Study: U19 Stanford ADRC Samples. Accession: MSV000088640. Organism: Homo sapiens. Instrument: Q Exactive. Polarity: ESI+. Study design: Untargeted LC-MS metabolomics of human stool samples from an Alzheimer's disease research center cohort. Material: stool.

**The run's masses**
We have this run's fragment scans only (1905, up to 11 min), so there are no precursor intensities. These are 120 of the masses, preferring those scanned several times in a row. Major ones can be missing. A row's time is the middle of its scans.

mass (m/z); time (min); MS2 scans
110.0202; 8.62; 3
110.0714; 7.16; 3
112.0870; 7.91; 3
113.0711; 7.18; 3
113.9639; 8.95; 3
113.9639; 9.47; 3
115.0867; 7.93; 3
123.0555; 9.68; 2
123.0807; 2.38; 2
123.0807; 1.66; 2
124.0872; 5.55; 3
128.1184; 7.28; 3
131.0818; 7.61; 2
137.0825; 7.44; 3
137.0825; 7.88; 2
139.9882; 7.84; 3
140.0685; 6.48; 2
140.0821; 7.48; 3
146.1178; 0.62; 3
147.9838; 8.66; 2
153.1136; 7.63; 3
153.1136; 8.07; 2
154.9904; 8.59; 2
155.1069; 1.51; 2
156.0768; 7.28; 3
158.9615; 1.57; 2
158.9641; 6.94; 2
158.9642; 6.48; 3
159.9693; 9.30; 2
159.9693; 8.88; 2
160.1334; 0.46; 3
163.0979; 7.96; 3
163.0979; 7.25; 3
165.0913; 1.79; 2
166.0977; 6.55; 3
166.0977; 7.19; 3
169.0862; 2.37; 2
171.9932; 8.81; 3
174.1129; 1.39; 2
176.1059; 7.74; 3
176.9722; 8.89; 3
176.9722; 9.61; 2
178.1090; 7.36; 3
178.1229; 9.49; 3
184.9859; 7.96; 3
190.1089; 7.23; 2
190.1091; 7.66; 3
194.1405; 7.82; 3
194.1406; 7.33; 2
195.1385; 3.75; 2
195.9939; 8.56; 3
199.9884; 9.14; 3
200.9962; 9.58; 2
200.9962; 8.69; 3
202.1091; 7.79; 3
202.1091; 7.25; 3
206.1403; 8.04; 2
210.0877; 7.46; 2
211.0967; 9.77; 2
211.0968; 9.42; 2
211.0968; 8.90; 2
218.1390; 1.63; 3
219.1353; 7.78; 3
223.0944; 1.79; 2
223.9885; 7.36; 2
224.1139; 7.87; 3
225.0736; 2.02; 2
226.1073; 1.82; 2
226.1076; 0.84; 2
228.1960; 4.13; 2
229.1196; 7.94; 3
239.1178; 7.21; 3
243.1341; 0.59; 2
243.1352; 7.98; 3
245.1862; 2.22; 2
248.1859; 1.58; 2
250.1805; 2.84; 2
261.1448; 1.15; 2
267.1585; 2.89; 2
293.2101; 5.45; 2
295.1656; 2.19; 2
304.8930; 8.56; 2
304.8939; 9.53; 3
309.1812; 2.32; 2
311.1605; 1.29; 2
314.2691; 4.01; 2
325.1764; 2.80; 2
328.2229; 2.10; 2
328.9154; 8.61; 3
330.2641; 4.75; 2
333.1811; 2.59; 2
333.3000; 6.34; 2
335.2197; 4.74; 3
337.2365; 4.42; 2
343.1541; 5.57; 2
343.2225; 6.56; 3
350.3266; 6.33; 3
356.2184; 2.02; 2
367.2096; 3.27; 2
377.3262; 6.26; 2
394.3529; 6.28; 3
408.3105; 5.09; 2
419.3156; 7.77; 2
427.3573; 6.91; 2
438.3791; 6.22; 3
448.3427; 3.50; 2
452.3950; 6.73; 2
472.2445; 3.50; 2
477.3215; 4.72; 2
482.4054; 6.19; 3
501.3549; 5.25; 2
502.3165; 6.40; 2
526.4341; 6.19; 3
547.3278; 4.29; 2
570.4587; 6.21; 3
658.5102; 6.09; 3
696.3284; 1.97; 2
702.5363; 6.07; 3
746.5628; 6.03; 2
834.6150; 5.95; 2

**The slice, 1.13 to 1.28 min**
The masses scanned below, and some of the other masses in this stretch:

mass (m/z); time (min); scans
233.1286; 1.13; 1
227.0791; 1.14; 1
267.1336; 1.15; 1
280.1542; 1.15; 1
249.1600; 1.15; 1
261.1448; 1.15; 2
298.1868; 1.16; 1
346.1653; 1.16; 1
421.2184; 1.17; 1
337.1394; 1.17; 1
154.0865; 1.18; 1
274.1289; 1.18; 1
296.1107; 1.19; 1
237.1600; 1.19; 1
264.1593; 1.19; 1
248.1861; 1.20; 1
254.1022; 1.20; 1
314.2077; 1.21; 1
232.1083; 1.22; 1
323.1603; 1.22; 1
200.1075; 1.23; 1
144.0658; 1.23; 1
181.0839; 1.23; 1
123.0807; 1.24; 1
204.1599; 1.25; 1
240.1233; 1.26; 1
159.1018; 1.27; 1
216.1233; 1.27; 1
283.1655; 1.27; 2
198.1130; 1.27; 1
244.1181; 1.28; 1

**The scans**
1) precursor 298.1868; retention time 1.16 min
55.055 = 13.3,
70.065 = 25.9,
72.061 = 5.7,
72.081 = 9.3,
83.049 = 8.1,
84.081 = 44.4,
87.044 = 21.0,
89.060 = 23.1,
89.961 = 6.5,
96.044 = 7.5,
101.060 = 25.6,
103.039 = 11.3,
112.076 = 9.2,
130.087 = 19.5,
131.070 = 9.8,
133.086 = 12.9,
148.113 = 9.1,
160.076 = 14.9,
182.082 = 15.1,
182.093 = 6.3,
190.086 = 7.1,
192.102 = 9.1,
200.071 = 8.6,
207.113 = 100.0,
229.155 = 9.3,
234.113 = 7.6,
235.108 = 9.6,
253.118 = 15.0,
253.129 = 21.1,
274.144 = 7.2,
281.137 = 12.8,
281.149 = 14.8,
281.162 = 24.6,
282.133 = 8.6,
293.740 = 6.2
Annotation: Composition C12H28NO7+; not identified further. A better scan would help confirm this.
Annotated peaks:
  55.055 = C4H7+
  83.049 = C5H7O+
  87.044 = C4H7O2+
  89.060 = C4H9O2+
  101.060 = C5H9O2+
  103.039 = C4H7O3+
  131.070 = C6H11O3+
  133.086 = C6H13O3+ (C6H15NO4 lost)
  160.076 = C10H10NO+
  182.082 = C9H12NO3+
  253.129 = C10H21O7+ (C2H7N lost)

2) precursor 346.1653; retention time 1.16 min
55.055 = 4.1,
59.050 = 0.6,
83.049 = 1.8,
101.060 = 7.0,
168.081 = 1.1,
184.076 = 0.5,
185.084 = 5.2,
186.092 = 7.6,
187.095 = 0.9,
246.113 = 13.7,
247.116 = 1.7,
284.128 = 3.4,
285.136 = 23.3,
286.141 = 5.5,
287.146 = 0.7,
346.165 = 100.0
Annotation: Best ion formula, uncertain: C19H24NO5+. A better scan would help confirm this.
Annotated peaks:
  55.055 = C4H7+
  83.049 = C5H7O+
  101.060 = C5H9O2+
  168.081 = C12H10N+ (C7H14O5 lost)
  185.084 = C12H11NO+•
  186.092 = C12H12NO+ (C7H12O4 lost)
  246.113 = C14H16NO3+ (C5H8O2 lost)
  284.128 = C17H18NO3+ (C2H6O2 lost)
  285.136 = C17H19NO3+•
  346.165 = C19H24NO5+ precursor

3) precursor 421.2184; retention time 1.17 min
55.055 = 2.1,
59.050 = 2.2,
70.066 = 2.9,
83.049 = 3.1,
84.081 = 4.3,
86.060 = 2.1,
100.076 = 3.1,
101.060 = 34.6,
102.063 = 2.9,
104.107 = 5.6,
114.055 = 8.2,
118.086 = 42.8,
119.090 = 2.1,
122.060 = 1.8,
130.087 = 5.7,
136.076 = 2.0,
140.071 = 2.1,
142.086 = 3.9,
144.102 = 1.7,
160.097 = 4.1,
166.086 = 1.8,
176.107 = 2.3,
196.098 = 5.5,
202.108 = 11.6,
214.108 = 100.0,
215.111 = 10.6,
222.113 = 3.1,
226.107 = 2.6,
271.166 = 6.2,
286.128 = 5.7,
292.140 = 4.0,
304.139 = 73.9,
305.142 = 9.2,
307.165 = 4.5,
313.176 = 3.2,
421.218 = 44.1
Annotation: Tentative formulas, best first: C18H33N2O9+, score 0.71. Assuming C18H33N2O9+: assigned ions: 307.165 C16H23N2O4+, 304.139 C13H22NO7+, 286.128 C13H20NO6+, 271.166 C13H23N2O4+, 214.108 C10H16NO4+, 202.108 C9H16NO4+, 196.098 C10H14NO3+, 160.097 C7H14NO3+, 130.087 C6H12NO2+, 118.086 C5H12NO2+, 114.055 C5H8NO2+, 104.107 C5H14NO+, 101.060 C5H9O2+, 84.081 C5H10N+.

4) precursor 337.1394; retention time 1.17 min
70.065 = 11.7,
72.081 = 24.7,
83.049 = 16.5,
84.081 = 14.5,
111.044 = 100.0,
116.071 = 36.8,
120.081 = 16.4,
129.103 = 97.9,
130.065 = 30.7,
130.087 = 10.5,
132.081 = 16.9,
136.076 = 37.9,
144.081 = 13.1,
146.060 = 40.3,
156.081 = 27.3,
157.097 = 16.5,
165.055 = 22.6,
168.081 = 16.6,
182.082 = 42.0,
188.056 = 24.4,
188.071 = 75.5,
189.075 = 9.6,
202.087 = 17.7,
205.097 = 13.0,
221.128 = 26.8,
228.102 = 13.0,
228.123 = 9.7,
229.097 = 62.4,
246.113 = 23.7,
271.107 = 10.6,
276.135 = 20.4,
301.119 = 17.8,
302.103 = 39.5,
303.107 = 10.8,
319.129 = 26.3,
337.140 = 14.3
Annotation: C16H21N2O6+; most likely C16H20N2O6 as [M+H]+. No structure assigned. A better scan would help confirm this.
Annotated peaks:
  70.065 = C4H8N+
  72.081 = C4H10N+
  83.049 = C5H7O+
  84.081 = C5H10N+
  111.044 = C6H7O2+
  116.071 = C5H10NO2+
  120.081 = C8H10N+
  129.103 = C6H13N2O+
  130.065 = C9H8N+
  130.087 = C6H12NO2+
  132.081 = C9H10N+
  136.076 = C8H10NO+
  144.081 = C10H10N+ (C6H11NO6 lost)
  146.060 = C9H8NO+ (C7H13NO5 lost)
  156.081 = C11H10N+ (C5H11NO6 lost)
  157.097 = C7H13N2O2+ (C9H8O4 lost)
  165.055 = C9H9O3+ (C7H12N2O3 lost)
  168.081 = C12H10N+ (C4H11NO6 lost)
  182.082 = C9H12NO3+ (C7H9NO3 lost)
  188.056 = C7H10NO5+ (C9H11NO lost)
  188.071 = C11H10NO2+ (C5H11NO4 lost)
  202.087 = C12H12NO2+ (C4H9NO4 lost)
  205.097 = C11H13N2O2+ (C5H8O4 lost)
  221.128 = C12H17N2O2+ (C4H4O4 lost)
  228.102 = C14H14NO2+ (C2H7NO4 lost)
  228.123 = C11H18NO4+ (C5H3NO2 lost)
  229.097 = C13H13N2O2+ (C3H8O4 lost)
  246.113 = C14H16NO3+ (C2H5NO3 lost)
  271.107 = C15H15N2O3+
  301.119 = C16H17N2O4+ (2 H2O lost)
  302.103 = C16H16NO5+ (H2O + NH3 lost)
  319.129 = C16H19N2O5+ (H2O lost)
  337.140 = C16H21N2O6+ precursor
Ranked candidates for C16H20N2O6 [M+H]+:
  NC(Cc1cn(C2OCC(O)C(O)C2O)c2ccccc12)C(=O)O: 7%
  NC(Cc1c(C2OCC(O)C(O)C2O)[nH]c2ccccc12)C(=O)O: 6%
  NC(Cc1cn(C2OC(CO)C(O)C2O)c2ccccc12)C(=O)O (in silico): 4%
  O=C(O)C1Cc2c([nH]c3ccccc23)C(C(O)C(O)C(O)CO)N1: 4%
  something else: 79%

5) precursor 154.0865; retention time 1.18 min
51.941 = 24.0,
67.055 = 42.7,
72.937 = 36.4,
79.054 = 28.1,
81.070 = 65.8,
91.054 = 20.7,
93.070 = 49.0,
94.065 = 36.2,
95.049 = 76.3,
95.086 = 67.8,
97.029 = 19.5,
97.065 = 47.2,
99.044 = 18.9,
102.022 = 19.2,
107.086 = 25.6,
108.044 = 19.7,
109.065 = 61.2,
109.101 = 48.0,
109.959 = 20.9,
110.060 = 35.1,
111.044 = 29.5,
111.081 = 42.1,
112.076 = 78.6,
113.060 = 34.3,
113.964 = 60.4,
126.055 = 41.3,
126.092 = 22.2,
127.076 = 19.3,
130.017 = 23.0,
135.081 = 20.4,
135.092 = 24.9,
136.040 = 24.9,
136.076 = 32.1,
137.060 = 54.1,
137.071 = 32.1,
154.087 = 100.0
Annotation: Composition C8H12NO2+; not identified further.
Annotated peaks:
  67.055 = C5H7+ (C3H5NO2 lost)
  79.054 = C6H7+ (C2H5NO2 lost)
  81.070 = C6H9+ (C2H3NO2 lost)
  91.054 = C7H7+ (CH5NO2 lost)
  93.070 = C7H9+ (CH3NO2 lost)
  94.065 = C6H8N+ (C2H4O2 lost)
  95.049 = C6H7O+ (C2H5NO lost)
  95.086 = C7H11+ (CHNO2 lost)
  97.029 = C5H5O2+ (C3H7N lost)
  97.065 = C6H9O+ (C2H3NO lost)
  99.044 = C5H7O2+ (C3H5N lost)
  108.044 = C6H6NO+ (C2H6O lost)
  109.065 = C7H9O+ (CH3NO lost)
  110.060 = C6H8NO+ (C2H4O lost)
  111.044 = C6H7O2+ (C2H5N lost)
  111.081 = C7H11O+ (HNCO lost)
  112.076 = C6H10NO+ (C2H2O lost)
  113.060 = C6H9O2+ (C2H3N lost)
  126.055 = C6H8NO2+ (C2H4 lost)
  126.092 = C7H12NO+ (CO lost)
  127.076 = C7H11O2+ (HCN lost)
  136.076 = C8H10NO+ (H2O lost)
  137.060 = C8H9O2+ (NH3 lost)
  154.087 = C8H12NO2+ precursor

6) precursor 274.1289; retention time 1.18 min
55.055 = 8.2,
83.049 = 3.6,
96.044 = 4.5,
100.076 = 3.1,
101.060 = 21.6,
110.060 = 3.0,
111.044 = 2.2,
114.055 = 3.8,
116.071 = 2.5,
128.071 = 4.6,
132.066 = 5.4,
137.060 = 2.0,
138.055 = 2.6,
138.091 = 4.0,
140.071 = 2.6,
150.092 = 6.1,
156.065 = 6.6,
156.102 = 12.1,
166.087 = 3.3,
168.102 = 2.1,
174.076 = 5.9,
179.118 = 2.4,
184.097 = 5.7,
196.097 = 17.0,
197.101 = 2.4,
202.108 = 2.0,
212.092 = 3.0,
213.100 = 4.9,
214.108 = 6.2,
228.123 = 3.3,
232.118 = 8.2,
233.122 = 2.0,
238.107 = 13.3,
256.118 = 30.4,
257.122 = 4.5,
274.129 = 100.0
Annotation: Composition C12H20NO6+; not identified further.
Annotated peaks:
  55.055 = C4H7+
  83.049 = C5H7O+ (C7H13NO5 lost)
  96.044 = C5H6NO+ (C7H14O5 lost)
  100.076 = C5H10NO+ (C7H10O5 lost)
  101.060 = C5H9O2+ (C7H11NO4 lost)
  110.060 = C6H8NO+ (C6H12O5 lost)
  111.044 = C6H7O2+ (C6H13NO4 lost)
  114.055 = C5H8NO2+ (C7H12O4 lost)
  116.071 = C5H10NO2+ (C7H10O4 lost)
  128.071 = C6H10NO2+ (C6H10O4 lost)
  132.066 = C5H10NO3+ (C7H10O3 lost)
  137.060 = C8H9O2+ (C4H11NO4 lost)
  138.055 = C7H8NO2+ (C5H12O4 lost)
  138.091 = C8H12NO+ (C4H8O5 lost)
  140.071 = C7H10NO2+ (C5H10O4 lost)
  150.092 = C9H12NO+ (C3H8O5 lost)
  156.065 = C7H10NO3+ (C5H10O3 lost)
  156.102 = C8H14NO2+ (C4H6O4 lost)
  166.087 = C9H12NO2+ (C3H8O4 lost)
  168.102 = C9H14NO2+ (C3H6O4 lost)
  174.076 = C7H12NO4+ (C5H8O2 lost)
  184.097 = C9H14NO3+ (C3H6O3 lost)
  196.097 = C10H14NO3+ (C2H6O3 lost)
  202.108 = C9H16NO4+ (C3H4O2 lost)
  212.092 = C10H14NO4+ (C2H6O2 lost)
  213.100 = C10H15NO4+•
  214.108 = C10H16NO4+ (C2H4O2 lost)
  228.123 = C11H18NO4+ (CH2O2 lost)
  232.118 = C10H18NO5+ (C2H2O lost)
  238.107 = C12H16NO4+ (2 H2O lost)
  256.118 = C12H18NO5+ (H2O lost)
  274.129 = C12H20NO6+ precursor

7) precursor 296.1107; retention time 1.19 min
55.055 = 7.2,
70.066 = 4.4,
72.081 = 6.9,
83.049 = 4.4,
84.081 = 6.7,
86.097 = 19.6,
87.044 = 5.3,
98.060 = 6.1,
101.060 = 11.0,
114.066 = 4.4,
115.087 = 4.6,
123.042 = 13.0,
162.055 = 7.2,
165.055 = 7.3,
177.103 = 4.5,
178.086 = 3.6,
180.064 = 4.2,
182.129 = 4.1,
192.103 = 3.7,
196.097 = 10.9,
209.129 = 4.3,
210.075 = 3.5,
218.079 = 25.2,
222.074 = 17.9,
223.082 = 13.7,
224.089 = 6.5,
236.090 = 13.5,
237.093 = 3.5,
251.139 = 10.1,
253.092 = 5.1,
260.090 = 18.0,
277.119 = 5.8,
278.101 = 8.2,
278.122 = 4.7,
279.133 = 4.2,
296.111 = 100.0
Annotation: Best ion formula, uncertain: C12H19NNaO6+. Another ion of the same compound would help confirm this.
Annotated peaks:
  55.055 = C4H7+
  70.066 = C4H8N+
  72.081 = C4H10N+
  83.049 = C5H7O+
  84.081 = C5H10N+
  86.097 = C5H12N+
  87.044 = C4H7O2+
  98.060 = C5H8NO+ (C7H11NaO5 lost)
  101.060 = C5H9O2+ (C7H10NNaO4 lost)
  123.042 = C5H8NaO2+ (C7H11NO4 lost)
  162.055 = C9H8NO2+
  165.055 = C9H9O3+
  178.086 = C10H12NO2+
  180.064 = C7H11NNaO3+ (C5H8O3 lost)
  192.103 = C11H14NO2+
  196.097 = C10H14NO3+ (C2H5NaO3 lost)
  210.075 = C8H13NNaO4+ (C4H6O2 lost)
  218.079 = C10H13NNaO3+ (C2H6O3 lost)
  222.074 = C9H13NNaO4+ (C3H6O2 lost)
  224.089 = C9H15NNaO4+ (C3H4O2 lost)
  236.090 = C10H15NNaO4+ (C2H4O2 lost)
  278.101 = C12H17NNaO5+ (H2O lost)
  296.111 = C12H19NNaO6+ precursor

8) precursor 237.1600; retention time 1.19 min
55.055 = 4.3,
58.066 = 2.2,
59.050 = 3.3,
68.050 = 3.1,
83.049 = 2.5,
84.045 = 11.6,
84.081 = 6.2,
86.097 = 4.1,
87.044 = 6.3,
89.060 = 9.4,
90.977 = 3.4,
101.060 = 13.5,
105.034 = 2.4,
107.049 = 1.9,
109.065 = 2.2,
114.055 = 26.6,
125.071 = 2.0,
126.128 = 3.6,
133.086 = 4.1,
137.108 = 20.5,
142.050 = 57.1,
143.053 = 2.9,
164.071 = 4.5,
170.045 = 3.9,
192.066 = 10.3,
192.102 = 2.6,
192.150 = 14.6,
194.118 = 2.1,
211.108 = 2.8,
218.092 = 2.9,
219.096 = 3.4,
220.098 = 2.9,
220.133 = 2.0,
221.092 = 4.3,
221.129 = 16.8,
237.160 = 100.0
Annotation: Best ion formula, uncertain: C13H21N2O2+. A better scan would help confirm this.
Annotated peaks:
  55.055 = C4H7+ (C9H14N2O2 lost)
  59.050 = C3H7O+ (C10H14N2O lost)
  68.050 = C4H6N+ (C9H15NO2 lost)
  83.049 = C5H7O+ (C8H14N2O lost)
  84.045 = C4H6NO+ (C9H15NO lost)
  84.081 = C5H10N+ (C8H11NO2 lost)
  86.097 = C5H12N+ (C8H9NO2 lost)
  87.044 = C4H7O2+ (C9H14N2 lost)
  101.060 = C5H9O2+ (C8H12N2 lost)
  105.034 = C7H5O+ (C6H16N2O lost)
  114.055 = C5H8NO2+ (C8H13N lost)
  126.128 = C8H16N+ (C5H5NO2 lost)
  137.108 = C8H13N2+ (C5H8O2 lost)
  164.071 = C9H10NO2+ (C4H11N lost)
  192.102 = C11H14NO2+ (C2H7N lost)
  221.129 = C12H17N2O2+ (CH4 lost)
  237.160 = C13H21N2O2+ precursor

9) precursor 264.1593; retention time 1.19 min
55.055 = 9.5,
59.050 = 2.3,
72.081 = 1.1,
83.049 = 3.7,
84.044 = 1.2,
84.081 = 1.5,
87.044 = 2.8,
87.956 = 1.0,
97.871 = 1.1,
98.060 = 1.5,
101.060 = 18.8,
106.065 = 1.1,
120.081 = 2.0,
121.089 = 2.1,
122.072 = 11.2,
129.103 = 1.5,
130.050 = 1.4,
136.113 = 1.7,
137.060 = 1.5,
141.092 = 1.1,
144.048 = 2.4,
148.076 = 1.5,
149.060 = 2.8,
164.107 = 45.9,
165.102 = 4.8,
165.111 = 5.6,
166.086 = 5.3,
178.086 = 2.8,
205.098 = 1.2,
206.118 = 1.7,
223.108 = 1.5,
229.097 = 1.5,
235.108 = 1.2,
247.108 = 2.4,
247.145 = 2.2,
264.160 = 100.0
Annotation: Composition C15H22NO3+; not identified further.
Annotated peaks:
  55.055 = C4H7+
  59.050 = C3H7O+
  83.049 = C5H7O+ (C10H15NO2 lost)
  87.044 = C4H7O2+ (C11H15NO lost)
  101.060 = C5H9O2+ (C10H13NO lost)
  120.081 = C8H10N+ (C7H12O3 lost)
  149.060 = C9H9O2+ (C6H13NO lost)
  164.107 = C10H14NO+ (C5H8O2 lost)
  166.086 = C9H12NO2+ (C6H10O lost)
  178.086 = C10H12NO2+ (C5H10O lost)
  264.160 = C15H22NO3+ precursor

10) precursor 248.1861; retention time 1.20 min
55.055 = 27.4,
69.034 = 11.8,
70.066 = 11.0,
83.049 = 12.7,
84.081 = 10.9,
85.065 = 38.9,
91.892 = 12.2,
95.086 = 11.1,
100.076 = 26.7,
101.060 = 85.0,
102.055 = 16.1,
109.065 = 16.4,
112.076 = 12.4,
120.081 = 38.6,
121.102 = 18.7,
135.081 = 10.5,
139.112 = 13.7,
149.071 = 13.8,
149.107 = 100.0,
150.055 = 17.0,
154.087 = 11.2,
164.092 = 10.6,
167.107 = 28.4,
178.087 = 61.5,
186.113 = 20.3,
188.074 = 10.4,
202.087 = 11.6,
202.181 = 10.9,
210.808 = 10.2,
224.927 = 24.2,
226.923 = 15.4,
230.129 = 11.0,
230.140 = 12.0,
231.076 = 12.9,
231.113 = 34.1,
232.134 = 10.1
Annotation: Best ion formula, uncertain: C12H26NO4+.
Annotated peaks:
  55.055 = C4H7+ (C8H19NO4 lost)
  69.034 = C4H5O+
  70.066 = C4H8N+ (C8H18O4 lost)
  83.049 = C5H7O+
  84.081 = C5H10N+ (C7H16O4 lost)
  85.065 = C5H9O+ (C7H17NO3 lost)
  95.086 = C7H11+
  100.076 = C5H10NO+ (C7H16O3 lost)
  101.060 = C5H9O2+ (C7H17NO2 lost)
  102.055 = C4H8NO2+ (C8H18O2 lost)
  109.065 = C7H9O+
  112.076 = C6H10NO+
  120.081 = C8H10N+
  121.102 = C9H13+
  135.081 = C9H11O+
  139.112 = C9H15O+
  164.092 = C6H14NO4+ (C6H12 lost)
  167.107 = C10H15O2+
  186.113 = C9H16NO3+
  202.181 = C11H24NO2+ (CH2O2 lost)

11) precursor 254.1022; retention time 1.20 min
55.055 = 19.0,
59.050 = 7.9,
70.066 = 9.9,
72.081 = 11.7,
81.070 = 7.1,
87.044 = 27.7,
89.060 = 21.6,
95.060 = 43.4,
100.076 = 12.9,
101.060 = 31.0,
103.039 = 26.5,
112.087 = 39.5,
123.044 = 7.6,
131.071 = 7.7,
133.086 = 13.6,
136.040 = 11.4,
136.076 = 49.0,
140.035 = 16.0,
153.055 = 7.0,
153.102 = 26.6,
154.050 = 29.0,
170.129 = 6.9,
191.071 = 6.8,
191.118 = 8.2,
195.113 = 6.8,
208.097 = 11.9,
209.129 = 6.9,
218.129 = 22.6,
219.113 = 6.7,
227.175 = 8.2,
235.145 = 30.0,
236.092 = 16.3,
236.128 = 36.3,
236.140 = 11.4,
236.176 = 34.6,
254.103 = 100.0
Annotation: Best ion formula, uncertain: C12H16NO5+.
Annotated peaks:
  55.055 = C4H7+ (C8H9NO5 lost)
  59.050 = C3H7O+ (C9H9NO4 lost)
  70.066 = C4H8N+ (C8H8O5 lost)
  72.081 = C4H10N+ (C8H6O5 lost)
  81.070 = C6H9+ (C6H7NO5 lost)
  87.044 = C4H7O2+ (C8H9NO3 lost)
  89.060 = C4H9O2+ (C8H7NO3 lost)
  100.076 = C5H10NO+ (C7H6O4 lost)
  101.060 = C5H9O2+ (C7H7NO3 lost)
  103.039 = C4H7O3+ (C8H9NO2 lost)
  123.044 = C7H7O2+ (C5H9NO3 lost)
  131.071 = C6H11O3+ (C6H5NO2 lost)
  133.086 = C6H13O3+ (C6H3NO2 lost)
  136.040 = C7H6NO2+ (C5H10O3 lost)
  136.076 = C8H10NO+ (C4H6O4 lost)
  140.035 = C6H6NO3+ (C6H10O2 lost)
  153.055 = C8H9O3+ (C4H7NO2 lost)
  154.050 = C7H8NO3+ (C5H8O2 lost)
  191.071 = C11H11O3+ (CH5NO2 lost)
  208.097 = C11H14NO3+ (CH2O2 lost)
  236.092 = C12H14NO4+ (H2O lost)
  254.103 = C12H16NO5+ precursor

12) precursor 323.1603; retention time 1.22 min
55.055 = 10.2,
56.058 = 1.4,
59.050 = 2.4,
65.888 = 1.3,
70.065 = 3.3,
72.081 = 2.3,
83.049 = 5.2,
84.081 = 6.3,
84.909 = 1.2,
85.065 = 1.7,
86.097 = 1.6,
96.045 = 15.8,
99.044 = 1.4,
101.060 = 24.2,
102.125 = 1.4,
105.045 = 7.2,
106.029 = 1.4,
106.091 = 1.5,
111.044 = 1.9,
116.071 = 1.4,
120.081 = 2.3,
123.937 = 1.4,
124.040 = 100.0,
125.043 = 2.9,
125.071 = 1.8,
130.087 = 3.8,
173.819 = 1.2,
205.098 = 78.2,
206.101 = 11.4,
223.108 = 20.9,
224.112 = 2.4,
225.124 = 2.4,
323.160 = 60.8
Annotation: C16H23N2O5+; most likely C16H22N2O5 as [M+H]+. No structure assigned. A better scan would help confirm this.
Annotated peaks:
  55.055 = C4H7+
  83.049 = C5H7O+
  84.081 = C5H10N+
  96.045 = C5H6NO+
  101.060 = C5H9O2+
  105.045 = C6H5N2+
  124.040 = C6H6NO2+ (C10H17NO3 lost)
  205.098 = C11H13N2O2+ (C5H10O3 lost)
  223.108 = C11H15N2O3+ (C5H8O2 lost)
  323.160 = C16H23N2O5+ precursor

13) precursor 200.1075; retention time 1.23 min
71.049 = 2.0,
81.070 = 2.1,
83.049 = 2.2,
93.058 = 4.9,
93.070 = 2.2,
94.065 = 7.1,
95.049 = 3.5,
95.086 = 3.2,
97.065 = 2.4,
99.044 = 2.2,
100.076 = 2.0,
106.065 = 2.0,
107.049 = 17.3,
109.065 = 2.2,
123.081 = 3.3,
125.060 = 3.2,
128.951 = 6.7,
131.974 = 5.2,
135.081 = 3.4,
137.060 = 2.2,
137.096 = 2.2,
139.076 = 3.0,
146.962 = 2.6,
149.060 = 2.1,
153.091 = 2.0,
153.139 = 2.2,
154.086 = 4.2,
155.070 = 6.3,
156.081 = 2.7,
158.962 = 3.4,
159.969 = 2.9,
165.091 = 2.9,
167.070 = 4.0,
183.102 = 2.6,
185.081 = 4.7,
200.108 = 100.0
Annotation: C13H14NO+; most likely C13H13NO as [M+H]+. No structure assigned.

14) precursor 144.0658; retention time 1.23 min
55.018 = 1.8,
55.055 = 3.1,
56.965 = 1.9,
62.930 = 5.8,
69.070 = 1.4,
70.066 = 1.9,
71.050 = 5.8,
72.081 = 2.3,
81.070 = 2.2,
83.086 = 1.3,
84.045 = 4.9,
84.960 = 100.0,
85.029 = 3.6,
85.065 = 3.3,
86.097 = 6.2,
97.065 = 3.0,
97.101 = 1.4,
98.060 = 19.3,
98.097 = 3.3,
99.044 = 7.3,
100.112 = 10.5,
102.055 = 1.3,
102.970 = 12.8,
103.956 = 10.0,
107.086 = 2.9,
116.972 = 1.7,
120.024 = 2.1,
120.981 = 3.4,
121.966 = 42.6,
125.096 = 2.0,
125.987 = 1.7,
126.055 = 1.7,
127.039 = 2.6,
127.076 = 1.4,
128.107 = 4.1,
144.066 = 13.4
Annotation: Composition C6H10NO3+; not identified further. Another ion of the same compound would help confirm this. Much of the strong signal is not assigned to this ion.

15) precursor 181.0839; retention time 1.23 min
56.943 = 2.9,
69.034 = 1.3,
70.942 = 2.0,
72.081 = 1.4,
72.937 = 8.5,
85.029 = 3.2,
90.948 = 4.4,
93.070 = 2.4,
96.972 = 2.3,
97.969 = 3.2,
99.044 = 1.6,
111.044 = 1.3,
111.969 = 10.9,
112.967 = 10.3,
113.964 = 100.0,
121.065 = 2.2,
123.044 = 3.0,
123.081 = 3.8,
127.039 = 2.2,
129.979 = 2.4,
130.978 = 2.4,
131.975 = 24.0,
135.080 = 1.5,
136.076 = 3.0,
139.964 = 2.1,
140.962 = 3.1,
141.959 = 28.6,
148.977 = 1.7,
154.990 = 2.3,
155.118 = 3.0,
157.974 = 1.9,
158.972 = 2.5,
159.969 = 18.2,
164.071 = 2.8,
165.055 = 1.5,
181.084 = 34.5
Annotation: Composition C8H14NaO3+; not identified further. Another ion of the same compound would help confirm this. Much of the strong signal is not assigned to this ion.

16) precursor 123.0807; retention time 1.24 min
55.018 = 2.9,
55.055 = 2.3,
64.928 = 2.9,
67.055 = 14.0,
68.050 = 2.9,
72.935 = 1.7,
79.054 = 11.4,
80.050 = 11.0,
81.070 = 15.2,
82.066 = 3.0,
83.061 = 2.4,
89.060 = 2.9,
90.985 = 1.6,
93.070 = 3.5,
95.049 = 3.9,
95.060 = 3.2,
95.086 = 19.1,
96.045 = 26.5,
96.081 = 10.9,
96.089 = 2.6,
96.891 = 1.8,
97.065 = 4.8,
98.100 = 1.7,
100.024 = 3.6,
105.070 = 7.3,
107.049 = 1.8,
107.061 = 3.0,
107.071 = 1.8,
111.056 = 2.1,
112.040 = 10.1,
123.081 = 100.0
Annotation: Composition C8H11O+; not identified further.
Annotated peaks:
  55.018 = C3H3O+ (C5H8 lost)
  55.055 = C4H7+ (C4H4O lost)
  67.055 = C5H7+ (C3H4O lost)
  79.054 = C6H7+ (C2H4O lost)
  81.070 = C6H9+ (C2H2O lost)
  93.070 = C7H9+ (CH2O lost)
  95.049 = C6H7O+ (C2H4 lost)
  95.086 = C7H11+ (CO lost)
  97.065 = C6H9O+ (C2H2 lost)
  105.070 = C8H9+ (H2O lost)
  107.049 = C7H7O+ (CH4 lost)
  123.081 = C8H11O+ precursor

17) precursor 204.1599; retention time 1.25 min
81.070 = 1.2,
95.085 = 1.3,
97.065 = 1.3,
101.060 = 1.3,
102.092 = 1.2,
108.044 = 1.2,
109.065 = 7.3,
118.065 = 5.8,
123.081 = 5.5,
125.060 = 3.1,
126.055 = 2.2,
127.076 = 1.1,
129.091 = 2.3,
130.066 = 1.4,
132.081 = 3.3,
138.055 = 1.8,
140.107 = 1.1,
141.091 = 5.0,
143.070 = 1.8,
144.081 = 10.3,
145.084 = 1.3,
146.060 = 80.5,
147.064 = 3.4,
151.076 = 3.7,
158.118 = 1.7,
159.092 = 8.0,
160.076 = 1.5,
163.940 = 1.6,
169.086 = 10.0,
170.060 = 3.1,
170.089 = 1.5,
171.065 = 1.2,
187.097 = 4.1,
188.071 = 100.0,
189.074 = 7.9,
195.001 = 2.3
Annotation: Best ion formula, uncertain: C10H22NO3+. This spectrum alone may not be enough to confirm it. Much of the strong signal is not assigned to this ion.

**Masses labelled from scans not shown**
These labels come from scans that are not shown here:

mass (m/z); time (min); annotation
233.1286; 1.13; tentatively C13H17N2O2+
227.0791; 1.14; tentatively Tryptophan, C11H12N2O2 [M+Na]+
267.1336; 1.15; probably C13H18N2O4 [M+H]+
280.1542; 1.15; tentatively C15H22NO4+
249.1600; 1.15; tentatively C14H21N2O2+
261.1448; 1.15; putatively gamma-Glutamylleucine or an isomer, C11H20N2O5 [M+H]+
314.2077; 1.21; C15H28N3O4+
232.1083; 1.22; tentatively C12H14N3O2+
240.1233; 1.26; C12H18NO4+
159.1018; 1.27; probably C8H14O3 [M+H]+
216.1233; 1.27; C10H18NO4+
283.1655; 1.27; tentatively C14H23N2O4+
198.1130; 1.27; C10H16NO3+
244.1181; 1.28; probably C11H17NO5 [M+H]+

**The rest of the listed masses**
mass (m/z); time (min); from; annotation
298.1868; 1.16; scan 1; probably C12H28NO7+
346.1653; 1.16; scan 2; tentatively C19H24NO5+
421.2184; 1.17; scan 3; unassigned
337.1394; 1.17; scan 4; probably C16H20N2O6 [M+H]+
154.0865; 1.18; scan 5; C8H12NO2+
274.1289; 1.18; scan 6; C12H20NO6+
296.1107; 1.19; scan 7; tentatively C12H19NNaO6+
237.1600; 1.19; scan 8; tentatively C13H21N2O2+
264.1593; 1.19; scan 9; C15H22NO3+
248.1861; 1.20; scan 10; tentatively C12H26NO4+
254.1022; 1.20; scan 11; tentatively C12H16NO5+
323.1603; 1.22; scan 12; probably C16H22N2O5 [M+H]+
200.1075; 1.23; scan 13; probably C13H13NO [M+H]+
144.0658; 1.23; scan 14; probably C6H10NO3+ (the spectrum may be mixed)
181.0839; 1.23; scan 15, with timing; probably [M+Na]+ of the molecule that gives 159.1018 (C8H14O3)
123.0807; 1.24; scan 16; C8H11O+
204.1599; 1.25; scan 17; tentatively C10H22NO3+ (the spectrum may be mixed)

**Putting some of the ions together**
- At 1.27 min, 2 masses probably come from one molecule, C8H14O3: 159.1018 [M+H]+ and 181.0839 [M+Na]+.